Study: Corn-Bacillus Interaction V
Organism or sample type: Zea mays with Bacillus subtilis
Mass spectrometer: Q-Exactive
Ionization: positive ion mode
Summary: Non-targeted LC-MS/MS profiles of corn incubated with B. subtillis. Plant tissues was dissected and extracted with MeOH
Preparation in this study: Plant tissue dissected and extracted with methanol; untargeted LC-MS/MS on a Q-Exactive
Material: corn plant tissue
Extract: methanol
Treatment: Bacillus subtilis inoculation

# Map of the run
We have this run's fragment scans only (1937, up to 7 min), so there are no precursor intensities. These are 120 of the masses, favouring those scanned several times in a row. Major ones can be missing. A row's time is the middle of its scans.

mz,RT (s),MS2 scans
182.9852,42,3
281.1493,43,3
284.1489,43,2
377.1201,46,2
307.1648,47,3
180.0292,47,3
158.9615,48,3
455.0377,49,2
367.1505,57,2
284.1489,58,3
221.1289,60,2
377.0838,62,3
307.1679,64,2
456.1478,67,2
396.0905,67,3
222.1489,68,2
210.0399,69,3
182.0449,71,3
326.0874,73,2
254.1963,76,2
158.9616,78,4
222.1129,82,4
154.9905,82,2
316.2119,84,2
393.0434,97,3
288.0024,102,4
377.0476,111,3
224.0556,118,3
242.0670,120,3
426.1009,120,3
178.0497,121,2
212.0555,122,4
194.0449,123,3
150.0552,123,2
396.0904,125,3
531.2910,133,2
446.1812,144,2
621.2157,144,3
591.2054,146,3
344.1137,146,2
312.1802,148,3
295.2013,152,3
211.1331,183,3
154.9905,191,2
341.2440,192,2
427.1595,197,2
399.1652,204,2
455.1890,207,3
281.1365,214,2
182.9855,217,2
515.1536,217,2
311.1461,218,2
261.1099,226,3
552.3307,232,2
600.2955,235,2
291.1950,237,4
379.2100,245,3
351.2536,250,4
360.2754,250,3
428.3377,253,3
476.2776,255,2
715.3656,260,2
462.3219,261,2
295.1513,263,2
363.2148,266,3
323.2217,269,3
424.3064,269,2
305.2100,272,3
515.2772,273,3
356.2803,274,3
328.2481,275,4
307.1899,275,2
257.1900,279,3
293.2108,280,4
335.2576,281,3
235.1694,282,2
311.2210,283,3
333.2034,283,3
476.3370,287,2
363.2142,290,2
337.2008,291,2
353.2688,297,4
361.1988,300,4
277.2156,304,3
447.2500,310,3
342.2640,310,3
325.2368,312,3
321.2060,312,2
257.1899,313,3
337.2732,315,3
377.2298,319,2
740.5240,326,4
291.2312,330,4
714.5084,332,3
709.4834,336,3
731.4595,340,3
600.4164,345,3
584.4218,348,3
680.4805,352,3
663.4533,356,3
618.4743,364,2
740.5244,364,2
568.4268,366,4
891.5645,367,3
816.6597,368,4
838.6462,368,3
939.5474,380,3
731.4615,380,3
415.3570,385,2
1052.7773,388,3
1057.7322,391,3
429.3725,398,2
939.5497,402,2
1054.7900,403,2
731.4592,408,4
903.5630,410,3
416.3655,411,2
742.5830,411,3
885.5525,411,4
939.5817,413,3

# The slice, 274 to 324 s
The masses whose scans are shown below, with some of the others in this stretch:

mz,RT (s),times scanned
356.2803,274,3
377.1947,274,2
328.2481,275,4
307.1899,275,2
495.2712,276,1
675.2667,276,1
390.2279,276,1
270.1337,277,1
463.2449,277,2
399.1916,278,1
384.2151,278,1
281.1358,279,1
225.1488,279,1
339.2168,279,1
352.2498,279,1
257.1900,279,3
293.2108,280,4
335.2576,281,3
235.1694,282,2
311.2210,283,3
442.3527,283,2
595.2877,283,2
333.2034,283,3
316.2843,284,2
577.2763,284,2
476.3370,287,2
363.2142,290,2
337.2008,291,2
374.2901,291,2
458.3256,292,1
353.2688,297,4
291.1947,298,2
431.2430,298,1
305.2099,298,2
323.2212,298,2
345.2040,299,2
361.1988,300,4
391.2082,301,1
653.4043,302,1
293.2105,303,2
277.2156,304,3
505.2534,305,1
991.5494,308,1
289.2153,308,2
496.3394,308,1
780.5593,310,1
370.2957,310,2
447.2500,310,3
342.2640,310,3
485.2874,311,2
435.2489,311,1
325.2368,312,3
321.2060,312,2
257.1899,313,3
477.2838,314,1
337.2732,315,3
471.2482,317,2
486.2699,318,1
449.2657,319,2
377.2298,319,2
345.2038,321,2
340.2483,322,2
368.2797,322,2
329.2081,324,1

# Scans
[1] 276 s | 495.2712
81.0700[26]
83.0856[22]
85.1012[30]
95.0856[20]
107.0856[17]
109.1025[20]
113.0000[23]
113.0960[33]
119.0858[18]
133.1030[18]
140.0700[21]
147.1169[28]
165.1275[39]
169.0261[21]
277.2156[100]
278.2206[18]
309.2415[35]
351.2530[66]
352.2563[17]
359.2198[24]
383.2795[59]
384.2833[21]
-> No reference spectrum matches. No formula scored well. Fragments with one fitting formula: 147.1169 C11H15+, 119.0858 C9H11+, 107.0856 C8H11+, 95.0856 C7H11+, 85.1012 C6H13+, 83.0856 C6H11+, 81.0700 C6H9+.

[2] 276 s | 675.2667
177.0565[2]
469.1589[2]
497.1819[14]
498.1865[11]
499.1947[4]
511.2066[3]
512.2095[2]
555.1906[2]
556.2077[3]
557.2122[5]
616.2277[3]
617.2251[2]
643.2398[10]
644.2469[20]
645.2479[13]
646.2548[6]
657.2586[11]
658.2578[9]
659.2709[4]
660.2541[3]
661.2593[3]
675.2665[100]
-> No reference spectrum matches. Formula candidates: C35H39N4O10+, score 0.21. Mass differences fit H2O to 657.2586, CH4O to 643.2398.

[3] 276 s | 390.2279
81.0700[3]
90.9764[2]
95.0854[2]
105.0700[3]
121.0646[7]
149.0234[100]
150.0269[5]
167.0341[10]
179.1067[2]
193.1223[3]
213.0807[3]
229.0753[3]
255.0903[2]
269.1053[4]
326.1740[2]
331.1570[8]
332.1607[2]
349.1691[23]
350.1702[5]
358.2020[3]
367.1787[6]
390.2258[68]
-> Tentative composition C20H33NNaO5+. This ion alone may not settle the call. Confidence 0.55.
Annotated peaks:
  121.0646 = C8H9O+
  149.0234 = C8H5O3+
  167.0341 = C8H7O4+
  390.2258 = precursor

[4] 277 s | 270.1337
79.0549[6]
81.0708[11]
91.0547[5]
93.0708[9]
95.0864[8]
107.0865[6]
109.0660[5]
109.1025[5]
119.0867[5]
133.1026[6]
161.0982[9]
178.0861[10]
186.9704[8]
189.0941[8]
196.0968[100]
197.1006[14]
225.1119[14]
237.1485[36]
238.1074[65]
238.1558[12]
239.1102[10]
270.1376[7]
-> Tentative composition C13H20NO5+. Confidence 0.60.
Annotated peaks:
  79.0549 = C6H7+
  81.0708 = C6H9+
  91.0547 = C7H7+
  93.0708 = C7H9+
  95.0864 = C7H11+
  107.0865 = C8H11+
  109.0660 = C7H9O+
  119.0867 = C9H11+
  178.0861 = C10H12NO2+ loss of C3H8O3
  196.0968 = C10H14NO3+ loss of C3H6O2
  225.1119 = C12H17O4+ loss of CH3NO
  238.1074 = C12H16NO4+ loss of CH4O

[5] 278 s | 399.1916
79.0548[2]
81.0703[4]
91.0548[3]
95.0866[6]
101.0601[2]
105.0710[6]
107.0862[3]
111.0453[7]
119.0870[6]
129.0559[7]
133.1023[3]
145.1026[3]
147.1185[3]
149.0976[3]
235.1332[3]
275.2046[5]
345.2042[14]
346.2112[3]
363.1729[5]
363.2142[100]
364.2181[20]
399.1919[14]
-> C19H33ClNaO5+; most likely C19H33ClO5 as [M+Na]+. No structure assigned. Confidence 0.79.
Annotated peaks:
  81.0703 = C6H9+
  95.0866 = C7H11+
  105.0710 = C8H9+
  129.0559 = C6H9O3+
  363.2142 = C19H32NaO5+ loss of HCl
  399.1919 = precursor
Ranked candidates for C19H33ClO5 [M+Na]+:
  O=C(O)CCCCCCC1C(O)CC(O)C1C(O)=CCCCCCCl 0.07
  O=C(O)CCCCCCC1C(O)CC(O)C1C=CC(O)CCCCCl 0.04
  none of these 0.89

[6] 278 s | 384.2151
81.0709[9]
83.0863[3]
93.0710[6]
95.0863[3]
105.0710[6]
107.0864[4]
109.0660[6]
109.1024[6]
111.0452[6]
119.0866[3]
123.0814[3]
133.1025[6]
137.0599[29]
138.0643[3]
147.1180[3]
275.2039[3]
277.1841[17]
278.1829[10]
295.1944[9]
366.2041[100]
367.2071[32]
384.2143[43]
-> C21H31NNaO4+; most likely C21H31NO4 as [M+Na]+. No structure assigned. This scan alone may not settle the call. Confidence 0.73.
Annotated peaks:
  81.0709 = C6H9+
  93.0710 = C7H9+
  105.0710 = C8H9+
  107.0864 = C8H11+
  109.0660 = C7H9O+
  109.1024 = C8H13+
  111.0452 = C6H7O2+
  137.0599 = C8H9O2+
  277.1841 = C20H23N+•
  366.2041 = C21H29NNaO3+ loss of H2O
  384.2143 = precursor

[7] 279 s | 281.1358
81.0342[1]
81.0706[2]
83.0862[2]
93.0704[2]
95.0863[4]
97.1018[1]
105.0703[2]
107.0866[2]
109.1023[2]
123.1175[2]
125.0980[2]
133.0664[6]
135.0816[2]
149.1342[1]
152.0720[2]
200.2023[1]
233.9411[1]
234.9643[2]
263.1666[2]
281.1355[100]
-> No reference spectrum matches. No formula scored well. Fragments with one fitting formula: 123.1175 C9H15+, 109.1023 C8H13+, 107.0866 C8H11+, 105.0703 C8H9+, 97.1018 C7H13+, 95.0863 C7H11+, 93.0704 C7H9+, 83.0862 C6H11+, 81.0706 C6H9+, 81.0342 C5H5O+.

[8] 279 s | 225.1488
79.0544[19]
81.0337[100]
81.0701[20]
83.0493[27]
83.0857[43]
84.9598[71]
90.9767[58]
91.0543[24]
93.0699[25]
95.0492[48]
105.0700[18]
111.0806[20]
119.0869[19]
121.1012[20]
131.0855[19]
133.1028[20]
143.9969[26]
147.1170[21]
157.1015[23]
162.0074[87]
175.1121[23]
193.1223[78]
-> C13H21O3+; most likely C13H20O3 as [M+H]+. No structure assigned. Confidence 0.80.
Annotated peaks:
  79.0544 = C6H7+
  81.0337 = C5H5O+
  81.0701 = C6H9+
  83.0493 = C5H7O+
  83.0857 = C6H11+
  91.0543 = C7H7+
  93.0699 = C7H9+
  95.0492 = C6H7O+
  105.0700 = C8H9+
  111.0806 = C7H11O+
  121.1012 = C9H13+
  131.0855 = C10H11+
  147.1170 = C11H15+ loss of C2H6O3
  157.1015 = C12H13+
  175.1121 = C12H15O+
  193.1223 = C12H17O2+ loss of CH4O
Ranked candidates for C13H20O3 [M+H]+:
  methyl 8-(furan-2-yl)octanoate, COC(=O)CCCCCCCc1ccco1 0.38
  none of these 0.62

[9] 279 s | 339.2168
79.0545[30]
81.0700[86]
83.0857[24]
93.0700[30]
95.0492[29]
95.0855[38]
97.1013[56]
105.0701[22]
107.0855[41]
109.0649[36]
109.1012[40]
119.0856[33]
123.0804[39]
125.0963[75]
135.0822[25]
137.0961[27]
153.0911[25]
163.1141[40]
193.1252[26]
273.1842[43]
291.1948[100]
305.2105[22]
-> The ion is C19H31O5+. Confidence 1.00.
Annotated peaks:
  79.0545 = C6H7+
  81.0700 = C6H9+
  83.0857 = C6H11+
  93.0700 = C7H9+
  95.0492 = C6H7O+
  95.0855 = C7H11+
  97.1013 = C7H13+
  105.0701 = C8H9+
  107.0855 = C8H11+
  109.0649 = C7H9O+
  109.1012 = C8H13+
  119.0856 = C9H11+
  123.0804 = C8H11O+
  125.0963 = C8H13O+
  137.0961 = C9H13O+
  153.0911 = C9H13O2+
  273.1842 = C18H25O2+
  291.1948 = C18H27O3+ loss of CH4O2

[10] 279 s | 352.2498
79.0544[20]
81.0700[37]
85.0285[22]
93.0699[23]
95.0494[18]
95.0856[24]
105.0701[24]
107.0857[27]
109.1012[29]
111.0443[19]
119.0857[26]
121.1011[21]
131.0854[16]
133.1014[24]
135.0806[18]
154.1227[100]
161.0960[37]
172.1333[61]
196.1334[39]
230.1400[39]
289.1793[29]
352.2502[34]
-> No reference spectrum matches. Formula candidates: C20H34NO4+, score 0.50. Assuming C20H34NO4+: fragment formulas: 289.1793 C18H25O3+, 230.1400 C11H20NO4+, 196.1334 C11H18NO2+, 172.1333 C9H18NO2+, 161.0960 C11H13O+, 154.1227 C9H16NO+, 135.0806 C9H11O+, 133.1014 C10H13+, 131.0854 C10H11+, 121.1011 C9H13+, 119.0857 C9H11+, 111.0443 C6H7O2+, 109.1012 C8H13+, 107.0857 C8H11+, 105.0701 C8H9+, 95.0856 C7H11+, 95.0494 C6H7O+, 93.0699 C7H9+, 85.0285 C4H5O2+, 81.0700 C6H9+, 79.0544 C6H7+.

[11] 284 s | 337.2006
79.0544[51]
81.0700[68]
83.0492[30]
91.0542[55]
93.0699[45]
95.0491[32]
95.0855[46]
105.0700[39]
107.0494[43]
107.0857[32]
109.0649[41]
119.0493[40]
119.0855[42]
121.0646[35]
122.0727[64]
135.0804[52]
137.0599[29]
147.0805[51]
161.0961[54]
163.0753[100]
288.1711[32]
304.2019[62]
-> The ion is C19H29O5+. Confidence 1.00.
Annotated peaks:
  79.0544 = C6H7+
  81.0700 = C6H9+
  83.0492 = C5H7O+
  91.0542 = C7H7+
  93.0699 = C7H9+
  95.0491 = C6H7O+
  95.0855 = C7H11+
  105.0700 = C8H9+
  107.0494 = C7H7O+
  107.0857 = C8H11+
  109.0649 = C7H9O+
  119.0493 = C8H7O+
  119.0855 = C9H11+
  121.0646 = C8H9O+
  122.0727 = C8H10O+•
  135.0804 = C9H11O+
  137.0599 = C8H9O2+
  147.0805 = C10H11O+
  161.0961 = C11H13O+
  163.0753 = C10H11O2+
  288.1711 = C18H24O3+•

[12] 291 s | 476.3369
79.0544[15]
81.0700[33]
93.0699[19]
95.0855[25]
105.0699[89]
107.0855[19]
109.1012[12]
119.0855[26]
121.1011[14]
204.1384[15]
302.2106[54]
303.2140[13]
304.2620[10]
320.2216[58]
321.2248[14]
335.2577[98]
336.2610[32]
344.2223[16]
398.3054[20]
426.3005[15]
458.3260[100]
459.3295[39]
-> The ion is C28H46NO5+. Confidence 0.95.
Annotated peaks:
  79.0544 = C6H7+
  81.0700 = C6H9+
  93.0699 = C7H9+
  95.0855 = C7H11+
  105.0699 = C8H9+
  107.0855 = C8H11+
  109.1012 = C8H13+
  119.0855 = C9H11+
  121.1011 = C9H13+
  204.1384 = C13H18NO+
  302.2106 = C19H28NO2+
  304.2620 = C20H34NO+
  320.2216 = C19H30NO3+
  335.2577 = C21H35O3+
  344.2223 = C21H30NO3+
  398.3054 = C26H40NO2+ loss of C2H6O3
  426.3005 = C27H40NO3+
  458.3260 = C28H44NO4+ loss of H2O

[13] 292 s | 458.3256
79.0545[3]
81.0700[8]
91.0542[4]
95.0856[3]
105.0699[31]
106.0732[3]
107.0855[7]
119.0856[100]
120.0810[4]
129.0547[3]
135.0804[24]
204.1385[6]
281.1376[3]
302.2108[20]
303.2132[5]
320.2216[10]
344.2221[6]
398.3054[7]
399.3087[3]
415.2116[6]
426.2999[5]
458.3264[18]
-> The ion is C28H44NO4+. Confidence 0.99.
Annotated peaks:
  81.0700 = C6H9+
  105.0699 = C8H9+
  107.0855 = C8H11+
  119.0856 = C9H11+
  135.0804 = C9H11O+
  204.1385 = C13H18NO+
  302.2108 = C19H28NO2+
  320.2216 = C19H30NO3+
  344.2221 = C21H30NO3+
  398.3054 = C26H40NO2+ loss of C2H4O2
  426.2999 = C27H40NO3+ loss of CH4O
  458.3264 = precursor

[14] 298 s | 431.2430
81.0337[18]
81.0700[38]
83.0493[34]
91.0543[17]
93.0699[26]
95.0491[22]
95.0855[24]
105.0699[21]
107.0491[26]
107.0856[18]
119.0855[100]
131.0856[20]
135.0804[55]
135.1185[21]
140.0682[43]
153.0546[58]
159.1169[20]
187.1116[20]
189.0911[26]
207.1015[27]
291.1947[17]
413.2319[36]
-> C25H35O6+; most likely C25H34O6 as [M+H]+. No structure assigned. Confidence 0.91.
Annotated peaks:
  81.0337 = C5H5O+
  81.0700 = C6H9+
  83.0493 = C5H7O+
  91.0543 = C7H7+
  93.0699 = C7H9+
  95.0491 = C6H7O+
  95.0855 = C7H11+
  105.0699 = C8H9+
  107.0491 = C7H7O+
  107.0856 = C8H11+
  119.0855 = C9H11+
  131.0856 = C10H11+
  135.0804 = C9H11O+
  153.0546 = C8H9O3+
  159.1169 = C12H15+
  187.1116 = C13H15O+
  189.0911 = C12H13O2+
  207.1015 = C12H15O3+
  291.1947 = C18H27O3+
  413.2319 = C25H33O5+ loss of H2O

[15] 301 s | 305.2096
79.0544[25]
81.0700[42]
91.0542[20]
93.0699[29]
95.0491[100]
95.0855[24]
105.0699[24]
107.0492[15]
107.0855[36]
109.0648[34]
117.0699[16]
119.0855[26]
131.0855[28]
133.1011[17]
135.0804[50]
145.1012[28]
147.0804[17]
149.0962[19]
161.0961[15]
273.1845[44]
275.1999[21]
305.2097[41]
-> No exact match. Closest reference: 8-[3-oxo-2-[(E)-pent-2-enyl]cyclopenten-1-yl]octanoic acid, CCC=CCC1=C(CCCCCCCC(=O)O)CCC1=O ([M+H]+ 293.2111), shifted by +12.0000 (+C). Formula C19H28O3, [M+H]+. The scaffold is a hypothesis.
Annotated peaks:
  79.0544 = C6H7+
  81.0700 = C6H9+
  91.0542 = C7H7+
  93.0699 = C7H9+
  95.0491 = C6H7O+
  95.0855 = C7H11+
  105.0699 = C8H9+
  107.0492 = C7H7O+
  107.0855 = C8H11+
  109.0648 = C7H9O+
  117.0699 = C9H9+
  119.0855 = C9H11+
  131.0855 = C10H11+
  133.1011 = C10H13+
  135.0804 = C9H11O+
  145.1012 = C11H13+
  147.0804 = C10H11O+
  149.0962 = C10H13O+
  161.0961 = C11H13O+
  275.1999 = C18H27O2+ loss of CH2O
  305.2097 = precursor

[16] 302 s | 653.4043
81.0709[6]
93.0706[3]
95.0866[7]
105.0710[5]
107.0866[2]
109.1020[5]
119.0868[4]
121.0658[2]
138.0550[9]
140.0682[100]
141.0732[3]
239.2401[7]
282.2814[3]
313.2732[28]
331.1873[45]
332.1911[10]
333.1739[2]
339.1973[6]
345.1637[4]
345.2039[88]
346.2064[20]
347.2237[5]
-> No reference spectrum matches. No formula scored well. Fragments with one fitting formula: 105.0710 C8H9+, 95.0866 C7H11+, 81.0709 C6H9+.

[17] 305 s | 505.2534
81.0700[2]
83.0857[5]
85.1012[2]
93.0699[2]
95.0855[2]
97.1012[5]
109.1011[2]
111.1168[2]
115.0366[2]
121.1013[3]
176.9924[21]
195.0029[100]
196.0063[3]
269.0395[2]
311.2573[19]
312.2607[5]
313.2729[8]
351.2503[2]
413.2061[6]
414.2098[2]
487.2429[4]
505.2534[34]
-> [M+Na]+ of LPG 16:1, C22H43O9P. Confidence 0.97.
Annotated peaks:
  83.0857 = C6H11+
  97.1012 = C7H13+
  176.9924 = C3H7NaO5P+
  195.0029 = C3H9NaO6P+
  313.2729 = C19H37O3+
  487.2429 = C22H41NaO8P+ loss of H2O
  505.2534 = precursor

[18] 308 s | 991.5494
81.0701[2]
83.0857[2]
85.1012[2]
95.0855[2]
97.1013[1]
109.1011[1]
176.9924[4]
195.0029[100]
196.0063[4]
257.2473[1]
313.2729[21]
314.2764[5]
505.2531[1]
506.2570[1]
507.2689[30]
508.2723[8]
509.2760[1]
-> The ion is C44H90NaO18P2+. Confidence 0.91. Class: Glycerophospholipids.
Annotated peaks:
  195.0029 = C3H9NaO6P+
  313.2729 = C19H37O3+

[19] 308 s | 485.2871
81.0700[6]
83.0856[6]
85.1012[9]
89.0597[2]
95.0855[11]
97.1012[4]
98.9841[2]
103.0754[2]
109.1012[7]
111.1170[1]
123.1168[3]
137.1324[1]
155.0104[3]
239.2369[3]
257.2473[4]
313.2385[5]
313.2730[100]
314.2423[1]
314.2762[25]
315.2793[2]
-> Level 3: C22H45O9P | [M+H]+ | LPG 16:0 or isomer. Branching and the place of the chain on the backbone are not determined.
Annotated peaks:
  109.1012 = C8H13+
  155.0104 = C3H8O5P+
  239.2369 = C16H31O+
  257.2473 = C16H33O2+
  313.2730 = C19H37O3+

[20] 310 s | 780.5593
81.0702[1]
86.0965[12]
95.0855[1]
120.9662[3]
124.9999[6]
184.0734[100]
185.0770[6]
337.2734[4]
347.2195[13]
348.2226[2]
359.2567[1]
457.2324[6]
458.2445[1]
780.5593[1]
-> C44H79NO8P+; most likely C44H78NO8P as [M+H]+. No structure assigned. Confidence 0.97. Class: Glycerophospholipids.
Annotated peaks:
  86.0965 = C5H12N+
  124.9999 = C2H6O4P+
  184.0734 = C5H15NO4P+
  337.2734 = C21H37O3+
  347.2195 = C21H31O4+
  457.2324 = C23H38O7P+
  780.5593 = precursor

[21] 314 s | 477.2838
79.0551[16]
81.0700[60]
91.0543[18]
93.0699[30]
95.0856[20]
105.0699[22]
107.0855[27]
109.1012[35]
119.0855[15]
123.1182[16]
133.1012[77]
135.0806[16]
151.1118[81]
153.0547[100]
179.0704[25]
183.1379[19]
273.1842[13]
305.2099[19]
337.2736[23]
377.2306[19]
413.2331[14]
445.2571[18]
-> The ion is C27H41O7+. Confidence 0.91.
Annotated peaks:
  79.0551 = C6H7+
  81.0700 = C6H9+
  91.0543 = C7H7+
  93.0699 = C7H9+
  95.0856 = C7H11+
  105.0699 = C8H9+
  107.0855 = C8H11+
  109.1012 = C8H13+
  119.0855 = C9H11+
  133.1012 = C10H13+
  135.0806 = C9H11O+
  151.1118 = C10H15O+
  153.0547 = C8H9O3+
  179.0704 = C10H11O3+
  183.1379 = C11H19O2+
  273.1842 = C18H25O2+
  305.2099 = C19H29O3+
  337.2736 = C21H37O3+
  377.2306 = C22H33O5+
  413.2331 = C25H33O5+
  445.2571 = C26H37O6+ loss of CH4O

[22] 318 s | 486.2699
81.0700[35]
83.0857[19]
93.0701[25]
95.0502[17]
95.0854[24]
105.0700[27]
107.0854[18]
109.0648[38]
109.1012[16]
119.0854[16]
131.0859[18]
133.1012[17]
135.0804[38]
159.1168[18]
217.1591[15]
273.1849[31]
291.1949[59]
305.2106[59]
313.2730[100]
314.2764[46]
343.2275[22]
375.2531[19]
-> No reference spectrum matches. Formula candidates: C24H40NO9+, score 0.49. Fragments with one fitting formula: 159.1168 C12H15+, 133.1012 C10H13+, 131.0859 C10H11+, 119.0854 C9H11+, 109.1012 C8H13+, 107.0854 C8H11+, 105.0700 C8H9+, 95.0854 C7H11+, 95.0502 C6H7O+, 93.0701 C7H9+, 83.0857 C6H11+, 81.0700 C6H9+.

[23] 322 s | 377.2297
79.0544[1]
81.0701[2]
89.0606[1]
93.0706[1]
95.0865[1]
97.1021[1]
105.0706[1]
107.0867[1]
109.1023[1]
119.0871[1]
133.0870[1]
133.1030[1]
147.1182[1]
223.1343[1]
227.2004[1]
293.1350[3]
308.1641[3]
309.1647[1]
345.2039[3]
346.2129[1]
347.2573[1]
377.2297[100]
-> C20H34NaO5+; most likely C20H34O5 as [M+Na]+. No structure assigned. Confidence 0.95.
Annotated peaks:
  79.0544 = C6H7+
  81.0701 = C6H9+
  93.0706 = C7H9+
  95.0865 = C7H11+
  97.1021 = C7H13+
  105.0706 = C8H9+
  107.0867 = C8H11+
  109.1023 = C8H13+
  223.1343 = C13H19O3+
  227.2004 = C14H27O2+
  293.1350 = C14H22NaO5+ loss of C6H12
  345.2039 = C19H30NaO4+ loss of CH4O
  346.2129 = C19H31NaO4+•
  377.2297 = precursor

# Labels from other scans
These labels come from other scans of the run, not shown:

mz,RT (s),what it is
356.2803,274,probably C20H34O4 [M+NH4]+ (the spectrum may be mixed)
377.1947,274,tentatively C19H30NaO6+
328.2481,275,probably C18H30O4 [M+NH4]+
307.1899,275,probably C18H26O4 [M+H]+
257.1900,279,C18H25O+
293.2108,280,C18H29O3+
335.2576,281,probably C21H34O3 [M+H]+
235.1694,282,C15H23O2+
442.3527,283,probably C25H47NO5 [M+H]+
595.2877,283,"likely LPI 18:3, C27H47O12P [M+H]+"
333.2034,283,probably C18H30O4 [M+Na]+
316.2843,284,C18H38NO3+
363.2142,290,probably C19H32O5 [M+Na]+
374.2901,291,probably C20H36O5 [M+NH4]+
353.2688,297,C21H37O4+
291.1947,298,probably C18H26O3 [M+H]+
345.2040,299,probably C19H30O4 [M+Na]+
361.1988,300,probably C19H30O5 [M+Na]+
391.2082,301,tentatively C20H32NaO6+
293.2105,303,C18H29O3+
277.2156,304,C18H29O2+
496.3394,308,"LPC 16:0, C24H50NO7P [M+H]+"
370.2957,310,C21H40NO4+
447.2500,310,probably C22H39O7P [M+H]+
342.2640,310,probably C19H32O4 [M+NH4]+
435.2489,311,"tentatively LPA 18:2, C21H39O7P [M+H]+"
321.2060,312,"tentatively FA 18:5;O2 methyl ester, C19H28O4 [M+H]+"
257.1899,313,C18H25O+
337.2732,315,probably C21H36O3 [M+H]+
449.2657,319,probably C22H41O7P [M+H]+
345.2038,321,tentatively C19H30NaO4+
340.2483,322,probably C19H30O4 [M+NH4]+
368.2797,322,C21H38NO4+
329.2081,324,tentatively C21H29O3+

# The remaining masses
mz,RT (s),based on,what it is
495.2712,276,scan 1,unknown
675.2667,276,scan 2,unknown
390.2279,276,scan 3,tentatively C20H33NNaO5+
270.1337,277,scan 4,tentatively C13H20NO5+
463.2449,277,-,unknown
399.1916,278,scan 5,probably C19H33ClO5 [M+Na]+
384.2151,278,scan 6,probably C21H31NO4 [M+Na]+
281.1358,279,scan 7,unknown
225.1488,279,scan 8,probably C13H20O3 [M+H]+
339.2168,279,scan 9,C19H31O5+
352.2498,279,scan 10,unknown
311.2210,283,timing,probably [M+H]+ of the molecule that gives 333.2034 (C18H30O4)
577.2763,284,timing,probably [M+H-H2O]+ of the molecule that gives 595.2877 (likely LPI 18:3)
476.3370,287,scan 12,C28H46NO5+
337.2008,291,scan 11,C19H29O5+
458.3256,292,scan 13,C28H44NO4+
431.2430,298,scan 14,probably C25H34O6 [M+H]+
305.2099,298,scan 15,probably C19H28O3 [M+H]+
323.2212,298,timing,probably [M+H]+ of the molecule that gives 345.2040 (C19H30O4)
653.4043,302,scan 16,unknown
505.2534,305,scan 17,"LPG 16:1, C22H43O9P [M+Na]+"
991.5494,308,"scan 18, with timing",probably [2M+Na]+ of the molecule that gives 485.2874 (tentatively LPG 16:0 or an isomer)
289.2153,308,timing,probably [M+H-2H2O]+ of the molecule that gives 342.2640 (C19H32O4)
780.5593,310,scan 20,probably C44H78NO8P [M+H]+
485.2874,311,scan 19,"tentatively LPG 16:0 or an isomer, C22H45O9P [M+H]+"
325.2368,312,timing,probably [M+H]+ of the molecule that gives 342.2640 (C19H32O4)
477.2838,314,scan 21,C27H41O7+
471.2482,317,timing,probably [M+Na]+ of the molecule that gives 449.2657 (C22H41O7P)
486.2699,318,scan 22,unknown
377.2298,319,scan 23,probably C20H34O5 [M+Na]+

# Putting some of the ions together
- At 283 s, 2 masses probably come from one molecule, likely LPI 18:3 (C27H47O12P): 595.2877 [M+H]+ and 577.2763 [M+H-H2O]+.
- At 283 s, 2 masses probably come from one molecule, C18H30O4: 333.2034 [M+Na]+ and 311.2210 [M+H]+.
- At 299 s, 2 masses probably come from one molecule, C19H30O4: 345.2040 [M+Na]+ and 323.2212 [M+H]+.
- At 310 s, 3 masses probably come from one molecule, C19H32O4: 342.2640 [M+NH4]+, 325.2368 [M+H]+ and 289.2153 [M+H-2H2O]+.
- At 311 s, 2 masses probably come from one molecule, tentatively LPG 16:0 or an isomer (C22H45O9P): 485.2874 [M+H]+ and 991.5494 [2M+Na]+.
- At 319 s, 2 masses probably come from one molecule, C22H41O7P: 449.2657 [M+H]+ and 471.2482 [M+Na]+.